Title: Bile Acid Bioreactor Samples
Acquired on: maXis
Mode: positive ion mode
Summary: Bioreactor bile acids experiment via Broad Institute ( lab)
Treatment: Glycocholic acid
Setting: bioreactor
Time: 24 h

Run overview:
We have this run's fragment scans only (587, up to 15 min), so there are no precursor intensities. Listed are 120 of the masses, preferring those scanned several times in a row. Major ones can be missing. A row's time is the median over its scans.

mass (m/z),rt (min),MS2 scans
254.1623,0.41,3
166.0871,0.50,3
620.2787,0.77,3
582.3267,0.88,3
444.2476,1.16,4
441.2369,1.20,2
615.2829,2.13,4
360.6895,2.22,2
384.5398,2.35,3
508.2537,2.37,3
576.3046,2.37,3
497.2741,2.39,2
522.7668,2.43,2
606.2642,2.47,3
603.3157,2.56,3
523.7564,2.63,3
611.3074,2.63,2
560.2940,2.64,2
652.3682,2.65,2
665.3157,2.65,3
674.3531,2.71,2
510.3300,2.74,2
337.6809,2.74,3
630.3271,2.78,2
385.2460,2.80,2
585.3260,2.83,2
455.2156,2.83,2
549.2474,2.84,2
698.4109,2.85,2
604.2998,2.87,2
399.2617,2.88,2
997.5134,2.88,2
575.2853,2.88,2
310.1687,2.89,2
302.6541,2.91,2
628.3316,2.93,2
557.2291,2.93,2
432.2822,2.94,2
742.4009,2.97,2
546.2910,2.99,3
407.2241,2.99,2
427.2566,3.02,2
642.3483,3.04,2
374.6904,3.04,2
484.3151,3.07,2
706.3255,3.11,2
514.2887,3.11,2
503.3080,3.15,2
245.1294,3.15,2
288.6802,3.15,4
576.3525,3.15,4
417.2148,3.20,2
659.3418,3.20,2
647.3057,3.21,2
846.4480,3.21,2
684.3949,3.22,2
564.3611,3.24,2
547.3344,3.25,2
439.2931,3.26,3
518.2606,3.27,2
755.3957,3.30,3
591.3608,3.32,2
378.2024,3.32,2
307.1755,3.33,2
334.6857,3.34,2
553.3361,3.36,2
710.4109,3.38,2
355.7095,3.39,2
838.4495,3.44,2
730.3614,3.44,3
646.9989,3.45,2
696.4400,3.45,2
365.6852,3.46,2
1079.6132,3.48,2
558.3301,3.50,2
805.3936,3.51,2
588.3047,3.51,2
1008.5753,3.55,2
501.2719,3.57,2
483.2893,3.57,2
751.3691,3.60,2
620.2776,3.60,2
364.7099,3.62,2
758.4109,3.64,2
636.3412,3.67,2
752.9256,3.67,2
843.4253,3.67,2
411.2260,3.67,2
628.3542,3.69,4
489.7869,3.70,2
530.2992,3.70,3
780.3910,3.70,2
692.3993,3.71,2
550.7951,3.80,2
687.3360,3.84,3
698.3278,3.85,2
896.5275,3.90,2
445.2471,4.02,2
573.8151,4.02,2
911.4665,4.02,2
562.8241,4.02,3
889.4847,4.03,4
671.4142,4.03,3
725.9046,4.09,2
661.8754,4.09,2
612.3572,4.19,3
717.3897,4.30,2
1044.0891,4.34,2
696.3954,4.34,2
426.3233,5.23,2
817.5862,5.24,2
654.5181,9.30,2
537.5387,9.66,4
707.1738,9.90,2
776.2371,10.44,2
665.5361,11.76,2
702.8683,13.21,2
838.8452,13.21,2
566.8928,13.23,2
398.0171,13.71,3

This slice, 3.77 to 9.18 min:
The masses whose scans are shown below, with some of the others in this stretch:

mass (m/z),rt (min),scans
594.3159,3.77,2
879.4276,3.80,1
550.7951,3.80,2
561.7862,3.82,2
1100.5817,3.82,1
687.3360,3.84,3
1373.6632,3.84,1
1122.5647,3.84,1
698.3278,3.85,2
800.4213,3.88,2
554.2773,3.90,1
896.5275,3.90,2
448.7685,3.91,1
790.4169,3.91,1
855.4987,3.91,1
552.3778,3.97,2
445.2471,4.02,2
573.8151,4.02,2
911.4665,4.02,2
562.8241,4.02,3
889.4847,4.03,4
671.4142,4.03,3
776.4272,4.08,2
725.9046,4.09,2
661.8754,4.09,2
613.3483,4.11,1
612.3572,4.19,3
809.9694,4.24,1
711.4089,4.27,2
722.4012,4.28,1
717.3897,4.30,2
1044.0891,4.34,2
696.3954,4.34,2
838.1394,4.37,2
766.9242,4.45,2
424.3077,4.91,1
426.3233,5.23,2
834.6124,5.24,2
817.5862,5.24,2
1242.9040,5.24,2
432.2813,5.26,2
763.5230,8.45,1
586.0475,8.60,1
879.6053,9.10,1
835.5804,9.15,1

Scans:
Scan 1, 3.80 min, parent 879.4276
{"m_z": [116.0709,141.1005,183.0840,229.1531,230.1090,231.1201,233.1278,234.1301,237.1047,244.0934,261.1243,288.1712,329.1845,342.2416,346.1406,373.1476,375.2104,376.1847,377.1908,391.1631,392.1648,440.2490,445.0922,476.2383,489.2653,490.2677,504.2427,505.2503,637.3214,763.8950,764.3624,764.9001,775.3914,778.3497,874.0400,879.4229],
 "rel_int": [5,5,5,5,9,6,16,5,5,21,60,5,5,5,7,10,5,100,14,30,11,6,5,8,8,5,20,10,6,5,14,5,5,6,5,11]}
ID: Likely formula C43H58N8O12 ([M+H]+, ion C43H59N8O12+). Confidence 0.88.
Annotated peaks: 116.0709 C5H10NO2+; 879.4229 C43H59N8O12+ precursor

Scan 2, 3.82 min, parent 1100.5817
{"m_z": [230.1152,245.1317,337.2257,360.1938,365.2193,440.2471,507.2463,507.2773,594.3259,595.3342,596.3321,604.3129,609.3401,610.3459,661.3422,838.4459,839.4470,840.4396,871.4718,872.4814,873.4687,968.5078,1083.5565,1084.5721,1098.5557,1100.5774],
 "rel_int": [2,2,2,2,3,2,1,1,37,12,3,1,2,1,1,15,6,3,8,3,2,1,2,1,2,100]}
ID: Composition C55H78N11O13+; not identified further.

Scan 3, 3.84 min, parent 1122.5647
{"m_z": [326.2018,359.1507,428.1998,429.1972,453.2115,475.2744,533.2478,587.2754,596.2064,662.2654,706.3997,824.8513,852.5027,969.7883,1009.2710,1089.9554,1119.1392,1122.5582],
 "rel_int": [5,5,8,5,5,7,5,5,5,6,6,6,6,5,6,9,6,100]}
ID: Composition C55H77N11NaO13+; not identified further. Confidence 0.96. Likely class: Carboxylic acids and derivatives. Another ion of the same compound would help confirm this.

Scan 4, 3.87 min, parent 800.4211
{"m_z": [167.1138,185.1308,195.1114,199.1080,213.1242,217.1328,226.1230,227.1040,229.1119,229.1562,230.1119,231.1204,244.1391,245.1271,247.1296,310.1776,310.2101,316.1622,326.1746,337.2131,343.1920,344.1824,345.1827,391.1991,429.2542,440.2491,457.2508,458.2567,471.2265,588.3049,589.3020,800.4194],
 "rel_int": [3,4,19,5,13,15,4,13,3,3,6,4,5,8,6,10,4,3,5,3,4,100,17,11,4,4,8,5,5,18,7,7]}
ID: Likely formula C39H57N7O11 ([M+H]+, ion C39H58N7O11+). Confidence 0.89. Likely class: Carboxylic acids and derivatives.
Annotated peaks: 199.1080 C9H15N2O3+; 213.1242 C10H17N2O3+; 217.1328 C13H17N2O+; 800.4194 C39H58N7O11+ precursor

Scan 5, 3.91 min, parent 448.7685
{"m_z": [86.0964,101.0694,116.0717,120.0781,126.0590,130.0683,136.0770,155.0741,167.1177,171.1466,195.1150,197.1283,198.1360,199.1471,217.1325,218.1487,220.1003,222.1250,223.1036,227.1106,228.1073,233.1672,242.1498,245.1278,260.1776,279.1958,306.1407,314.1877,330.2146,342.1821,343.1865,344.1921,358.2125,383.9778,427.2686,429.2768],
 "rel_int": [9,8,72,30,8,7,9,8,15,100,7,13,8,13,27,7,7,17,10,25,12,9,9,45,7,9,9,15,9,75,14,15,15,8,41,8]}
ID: Low-mass fragments fit 116.0717 C5H10NO2+, 101.0694 C4H9N2O+, 86.0964 C5H12N+.

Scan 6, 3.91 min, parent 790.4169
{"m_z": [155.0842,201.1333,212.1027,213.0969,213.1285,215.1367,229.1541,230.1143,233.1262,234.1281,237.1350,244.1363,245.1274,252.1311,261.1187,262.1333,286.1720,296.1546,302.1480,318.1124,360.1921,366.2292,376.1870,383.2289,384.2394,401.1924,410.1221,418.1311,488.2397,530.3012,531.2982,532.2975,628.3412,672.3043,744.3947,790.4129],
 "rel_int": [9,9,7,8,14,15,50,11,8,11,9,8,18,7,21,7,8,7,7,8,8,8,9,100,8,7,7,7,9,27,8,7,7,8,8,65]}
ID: [M+H]+ of C41H55N7O9; a weak lead is CCC(C)C(NC(=O)C1CCCN1C(=O)CNC(=O)C1CCCN1C(=O)C(Cc1ccccc1)NC(=O)C1CCCN1C(=O)C(N)Cc1ccc(O)cc1)C(=O)O or something close to it. Confidence 0.68.
Annotated peaks: 155.0842 C12H11+; 201.1333 C8H17N4O2+; 212.1027 C9H14N3O3+; 229.1541 C11H21N2O3+; 245.1274 C14H17N2O2+; 252.1311 C7H18N5O5+; 261.1187 C9H17N4O5+; 262.1333 C17H16N3+; 286.1720 C8H24N5O6+; 296.1546 C9H22N5O6+; 672.3043 C36H42N5O8+; 790.4129 C41H56N7O9+ precursor

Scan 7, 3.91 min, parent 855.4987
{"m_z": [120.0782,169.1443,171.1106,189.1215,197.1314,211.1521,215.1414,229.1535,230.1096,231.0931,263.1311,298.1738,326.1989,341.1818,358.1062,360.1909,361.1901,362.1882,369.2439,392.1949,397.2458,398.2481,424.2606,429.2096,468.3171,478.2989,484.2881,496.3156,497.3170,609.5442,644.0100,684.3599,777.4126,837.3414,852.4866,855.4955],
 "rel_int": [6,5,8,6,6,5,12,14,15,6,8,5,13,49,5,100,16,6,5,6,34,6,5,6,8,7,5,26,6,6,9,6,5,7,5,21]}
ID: Ion formula probably C43H67N8O10+. This scan alone may not settle the call. Confidence 0.77.
Annotated peaks: 169.1443 C8H17N4+; 197.1314 C15H17+; 263.1311 C16H15N4+; 777.4126 C41H57N6O9+; 855.4955 C43H67N8O10+ precursor
Ranked candidates for C43H66N8O10 [M+H]+: CC(C)C(NC(=O)C(NC(=O)C1CCCN1C(=O)C(N)C(C)O)C(C)C)C(=O)NC(C(=O)N1CCCC1C(=O)N1CCCC1C(=O)NC(Cc1ccccc1)C(=O)O)C(C)C (0.10); none of these (0.90)

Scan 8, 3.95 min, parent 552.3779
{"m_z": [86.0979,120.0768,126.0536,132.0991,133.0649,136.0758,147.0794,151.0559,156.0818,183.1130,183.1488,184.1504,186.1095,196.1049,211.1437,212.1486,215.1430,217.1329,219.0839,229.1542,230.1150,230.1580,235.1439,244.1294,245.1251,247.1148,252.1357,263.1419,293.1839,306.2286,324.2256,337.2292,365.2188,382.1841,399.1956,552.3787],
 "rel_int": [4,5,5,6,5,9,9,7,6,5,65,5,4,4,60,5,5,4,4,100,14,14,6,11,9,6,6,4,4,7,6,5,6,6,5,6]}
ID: Likely formula C28H49N5O6 ([M+H]+, ion C28H50N5O6+). Confidence 0.87.
Annotated peaks: 86.0979 C5H12N+; 120.0768 C3H10N3O2+; 133.0649 C9H9O+; 136.0758 C8H10NO+; 147.0794 C10H11O+; 151.0559 C12H7+; 156.0818 C11H10N+; 183.1130 C9H15N2O2+; 183.1488 C10H19N2O+; 211.1437 C11H19N2O2+; 215.1430 C15H19O+; 217.1329 C13H17N2O+; 229.1542 C11H21N2O3+; 235.1439 C13H19N2O2+; 244.1294 C10H18N3O4+; 245.1251 C9H17N4O4+; 247.1148 C11H19O6+; 337.2292 C15H33N2O6+; 365.2188 C18H29N4O4+; 552.3787 C28H50N5O6+ precursor
Ranked candidates for C28H49N5O6 [M+H]+: CCC(C)C(N)C(=O)N1CCCC1C(=O)NC(C(=O)N1CCCC1C(=O)NC(C(=O)O)C(C)CC)C(C)CC (in silico) (0.16); CC(C)CC(N)C(=O)N1CCCC1C(=O)NC(CC(C)C)C(=O)N1CCCC1C(=O)NC(CC(C)C)C(=O)O (0.05); none of these (0.79)

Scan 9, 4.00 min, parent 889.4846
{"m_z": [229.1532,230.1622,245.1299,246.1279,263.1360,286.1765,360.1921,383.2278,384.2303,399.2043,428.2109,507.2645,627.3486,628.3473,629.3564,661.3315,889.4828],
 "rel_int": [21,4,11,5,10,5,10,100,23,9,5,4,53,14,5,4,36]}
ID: [M+H]+ of C46H64N8O10; a weak lead is CCC(C)C(NC(=O)C1CCCN1C(=O)CNC(=O)C1CCCN1C(=O)C(Cc1ccccc1)NC(=O)C1CCCN1C(=O)C(Cc1ccc(O)cc1)NC(=O)C(N)C(C)C)C(=O)O or something close to it. Confidence 0.51. Likely class: Carboxylic acids and derivatives.
Ranked candidates for C46H64N8O10 [M+H]+: CCC(C)C(NC(=O)C1CCCN1C(=O)CNC(=O)C1CCCN1C(=O)C(Cc1ccccc1)NC(=O)C1CCCN1C(=O)C(Cc1ccc(O)cc1)NC(=O)C(N)C(C)C)C(=O)O (0.38); none of these (0.62)

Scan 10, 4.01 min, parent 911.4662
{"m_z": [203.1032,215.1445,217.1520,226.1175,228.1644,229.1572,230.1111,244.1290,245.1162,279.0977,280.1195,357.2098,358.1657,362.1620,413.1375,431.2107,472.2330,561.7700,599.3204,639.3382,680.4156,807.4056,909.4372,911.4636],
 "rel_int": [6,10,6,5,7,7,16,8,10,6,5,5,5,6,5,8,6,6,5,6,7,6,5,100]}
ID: Comes out with scan 9, and the two masses fit one molecule, C46H64N8O10, as [M+H]+ there and [M+Na]+ here. [M+Na]+ of C46H64N8O10; a weak lead is CCC(C)C(NC(=O)C1CCCN1C(=O)CNC(=O)C1CCCN1C(=O)C(Cc1ccccc1)NC(=O)C1CCCN1C(=O)C(Cc1ccc(O)cc1)NC(=O)C(N)C(C)C)C(=O)O or something close to it. Another ion of the same compound would help confirm this. Confidence 0.51.
Annotated peaks: 215.1445 C15H19O+; 911.4636 C46H64N8NaO10+ precursor

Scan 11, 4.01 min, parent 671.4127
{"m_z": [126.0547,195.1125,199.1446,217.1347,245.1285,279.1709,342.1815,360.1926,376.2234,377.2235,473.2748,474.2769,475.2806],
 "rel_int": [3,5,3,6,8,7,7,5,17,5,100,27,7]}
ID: [M+H]+ of C35H54N6O7; a weak lead is CC(C)CC(NC(=O)C(Cc1ccccc1)NC(=O)C1CCCN1C(=O)C1CCCN1C(=O)C(NC(=O)C(N)C(C)C)C(C)C)C(=O)O or something close to it. Confidence 0.58. Likely class: Polypeptides.
Annotated peaks: 195.1125 C10H15N2O2+; 217.1347 C13H17N2O+; 245.1285 C14H17N2O2+

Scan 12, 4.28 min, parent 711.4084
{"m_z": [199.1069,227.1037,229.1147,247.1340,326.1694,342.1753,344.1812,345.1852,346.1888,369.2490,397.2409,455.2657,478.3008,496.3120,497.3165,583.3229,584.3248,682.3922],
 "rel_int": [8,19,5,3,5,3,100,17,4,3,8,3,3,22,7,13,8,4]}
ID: Unassigned.

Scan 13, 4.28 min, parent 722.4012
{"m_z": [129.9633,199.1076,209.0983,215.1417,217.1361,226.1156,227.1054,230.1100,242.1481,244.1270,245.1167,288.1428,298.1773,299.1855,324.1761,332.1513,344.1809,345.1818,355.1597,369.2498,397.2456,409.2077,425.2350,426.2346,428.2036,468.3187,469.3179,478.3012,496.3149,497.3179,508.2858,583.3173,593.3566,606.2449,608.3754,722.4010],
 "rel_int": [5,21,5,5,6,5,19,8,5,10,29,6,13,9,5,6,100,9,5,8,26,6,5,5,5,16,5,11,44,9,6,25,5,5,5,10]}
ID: Candidate ion formulas, none certain: C38H61NO10P+, score 0.10.

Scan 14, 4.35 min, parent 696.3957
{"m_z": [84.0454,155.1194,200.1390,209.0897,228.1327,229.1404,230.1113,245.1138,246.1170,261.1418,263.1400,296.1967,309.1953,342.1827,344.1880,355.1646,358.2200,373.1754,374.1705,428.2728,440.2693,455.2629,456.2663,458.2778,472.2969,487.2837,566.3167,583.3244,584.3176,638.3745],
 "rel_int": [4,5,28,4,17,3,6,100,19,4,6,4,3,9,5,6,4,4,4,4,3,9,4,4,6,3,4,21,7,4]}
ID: Not annotated.

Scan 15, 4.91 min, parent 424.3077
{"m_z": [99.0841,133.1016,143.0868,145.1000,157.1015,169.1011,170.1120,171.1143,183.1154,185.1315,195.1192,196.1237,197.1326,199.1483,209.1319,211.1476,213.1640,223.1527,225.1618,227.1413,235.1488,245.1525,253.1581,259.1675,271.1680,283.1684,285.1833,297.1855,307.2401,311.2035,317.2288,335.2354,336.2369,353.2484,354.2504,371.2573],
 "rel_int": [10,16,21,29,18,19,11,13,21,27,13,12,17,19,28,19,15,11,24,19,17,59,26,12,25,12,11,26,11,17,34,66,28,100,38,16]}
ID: Likely 3-alpha-7-beta-12-keto, CC(CCC(=O)O)C1CCC2C3C(O)CC4CC(O)CCC4(C)C3CC(=O)C12C (C24H38O5, [M+NH4]+). Confidence 0.73. Likely class: Steroids and steroid derivatives.
Annotated peaks: 133.1016 C10H13+; 143.0868 C11H11+; 145.1000 C11H13+; 157.1015 C12H13+; 169.1011 C13H13+; 183.1154 C14H15+; 185.1315 C14H17+; 197.1326 C15H17+; 199.1483 C15H19+; 209.1319 C16H17+; 211.1476 C16H19+; 213.1640 C16H21+; 223.1527 C10H23O5+; 225.1618 C17H21+; 227.1413 C16H19O+; 307.2401 C23H31+; 311.2035 C21H27O2+; 317.2288 C17H33O5+; 335.2354 C24H31O+; 353.2484 C24H33O2+; 371.2573 C24H35O3+ loss of 2 H2O + NH3
Ranked candidates for C24H38O5 [M+NH4]+: 3-alpha-7-beta-12-keto, CC(CCC(=O)O)C1CCC2C3C(O)CC4CC(O)CCC4(C)C3CC(=O)C12C (0.73); CC(CCC(=O)O)C1CC(=O)C2C3CCC4CC(O)CCC4(C)C3CC(O)C12C (0.03); none of these (0.24)

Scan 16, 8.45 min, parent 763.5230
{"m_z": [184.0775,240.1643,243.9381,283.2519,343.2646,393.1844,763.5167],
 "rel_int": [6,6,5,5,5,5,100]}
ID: Ion formula probably C38H76NaO13+. This scan alone may not settle the call.

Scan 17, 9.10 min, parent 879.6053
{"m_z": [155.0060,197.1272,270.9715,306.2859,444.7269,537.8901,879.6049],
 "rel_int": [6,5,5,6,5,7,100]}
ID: Ion formula probably C44H88NaO15+. Another ion of the same compound would help confirm this.

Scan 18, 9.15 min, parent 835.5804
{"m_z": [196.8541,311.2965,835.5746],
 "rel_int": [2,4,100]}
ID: [M+Na]+ of C42H84O14; a weak lead is CCCCCCCCCCCCCCCCCC(=O)OCCOCCOCCOCCOCCOCCOCCOCCOCCOCCOCCOCCO or something close to it. Confidence 0.61. Likely class: Fatty Acyls. Another ion of the same compound would help confirm this.
Annotated peaks: 311.2965 C20H39O2+; 835.5746 C42H84NaO14+ precursor

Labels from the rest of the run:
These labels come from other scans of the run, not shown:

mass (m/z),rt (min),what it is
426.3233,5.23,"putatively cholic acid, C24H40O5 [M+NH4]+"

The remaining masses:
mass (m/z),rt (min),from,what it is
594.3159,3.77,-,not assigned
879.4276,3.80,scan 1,probably C43H58N8O12 [M+H]+
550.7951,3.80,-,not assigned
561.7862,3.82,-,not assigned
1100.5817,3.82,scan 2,probably C55H78N11O13+
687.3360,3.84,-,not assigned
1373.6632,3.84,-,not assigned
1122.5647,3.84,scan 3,probably C55H77N11NaO13+
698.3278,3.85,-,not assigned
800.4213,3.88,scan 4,probably C39H57N7O11 [M+H]+
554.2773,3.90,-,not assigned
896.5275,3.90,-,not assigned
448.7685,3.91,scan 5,not assigned
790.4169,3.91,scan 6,"tentatively CCC(C)C(NC(=O)C1CCCN1C(=O)CNC(=O)C1CCCN1C(=O)C(Cc1ccccc1)NC(=O)C1CCCN1C(=O)C(N)Cc1ccc(O)cc1)C(=O)O or an isomer, C41H55N7O9 [M+H]+"
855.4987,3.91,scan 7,tentatively C43H67N8O10+
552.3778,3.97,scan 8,probably C28H49N5O6 [M+H]+
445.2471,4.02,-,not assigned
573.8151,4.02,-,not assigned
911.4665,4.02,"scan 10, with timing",probably [M+Na]+ of the molecule that gives 889.4847 (C46H64N8O10)
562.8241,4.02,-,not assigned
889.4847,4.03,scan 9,"tentatively CCC(C)C(NC(=O)C1CCCN1C(=O)CNC(=O)C1CCCN1C(=O)C(Cc1ccccc1)NC(=O)C1CCCN1C(=O)C(Cc1ccc(O)cc1)NC(=O)C(N)C(C)C)C(=O)O or an isomer, C46H64N8O10 [M+H]+"
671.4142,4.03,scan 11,"tentatively CC(C)CC(NC(=O)C(Cc1ccccc1)NC(=O)C1CCCN1C(=O)C1CCCN1C(=O)C(NC(=O)C(N)C(C)C)C(C)C)C(=O)O or an isomer, C35H54N6O7 [M+H]+"
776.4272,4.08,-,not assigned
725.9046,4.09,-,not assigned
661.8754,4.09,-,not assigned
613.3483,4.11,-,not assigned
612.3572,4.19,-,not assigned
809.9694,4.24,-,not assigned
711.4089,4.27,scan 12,not assigned
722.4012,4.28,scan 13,not assigned
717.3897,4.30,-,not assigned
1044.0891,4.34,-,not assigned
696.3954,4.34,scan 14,not assigned
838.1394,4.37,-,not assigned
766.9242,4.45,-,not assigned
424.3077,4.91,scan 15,"likely 3-alpha-7-beta-12-keto, C24H38O5 [M+NH4]+"
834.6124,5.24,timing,probably [2M+NH4]+ of the molecule that gives 426.3233 (putatively cholic acid)
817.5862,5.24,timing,probably [2M+H]+ of the molecule that gives 426.3233 (putatively cholic acid)
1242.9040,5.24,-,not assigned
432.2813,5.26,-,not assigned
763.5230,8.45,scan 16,tentatively C38H76NaO13+
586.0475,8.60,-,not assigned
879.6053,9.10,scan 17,tentatively C44H88NaO15+
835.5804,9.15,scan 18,"tentatively CCCCCCCCCCCCCCCCCC(=O)OCCOCCOCCOCCOCCOCCOCCOCCOCCOCCOCCOCCO or an isomer, C42H84O14 [M+Na]+, usually a lab contaminant"

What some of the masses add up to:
- At 4.03 min, 2 masses probably come from one molecule, tentatively CCC(C)C(NC(=O)C1CCCN1C(=O)CNC(=O)C1CCCN1C(=O)C(Cc1ccccc1)NC(=O)C1CCCN1C(=O)C(Cc1ccc(O)cc1)NC(=O)C(N)C(C)C)C(=O)O or an isomer (C46H64N8O10): 889.4847 [M+H]+ and 911.4665 [M+Na]+.
- At 5.23 min, 3 masses probably come from one molecule, putatively cholic acid (C24H40O5): 426.3233 [M+NH4]+, 817.5862 [2M+H]+ and 834.6124 [2M+NH4]+.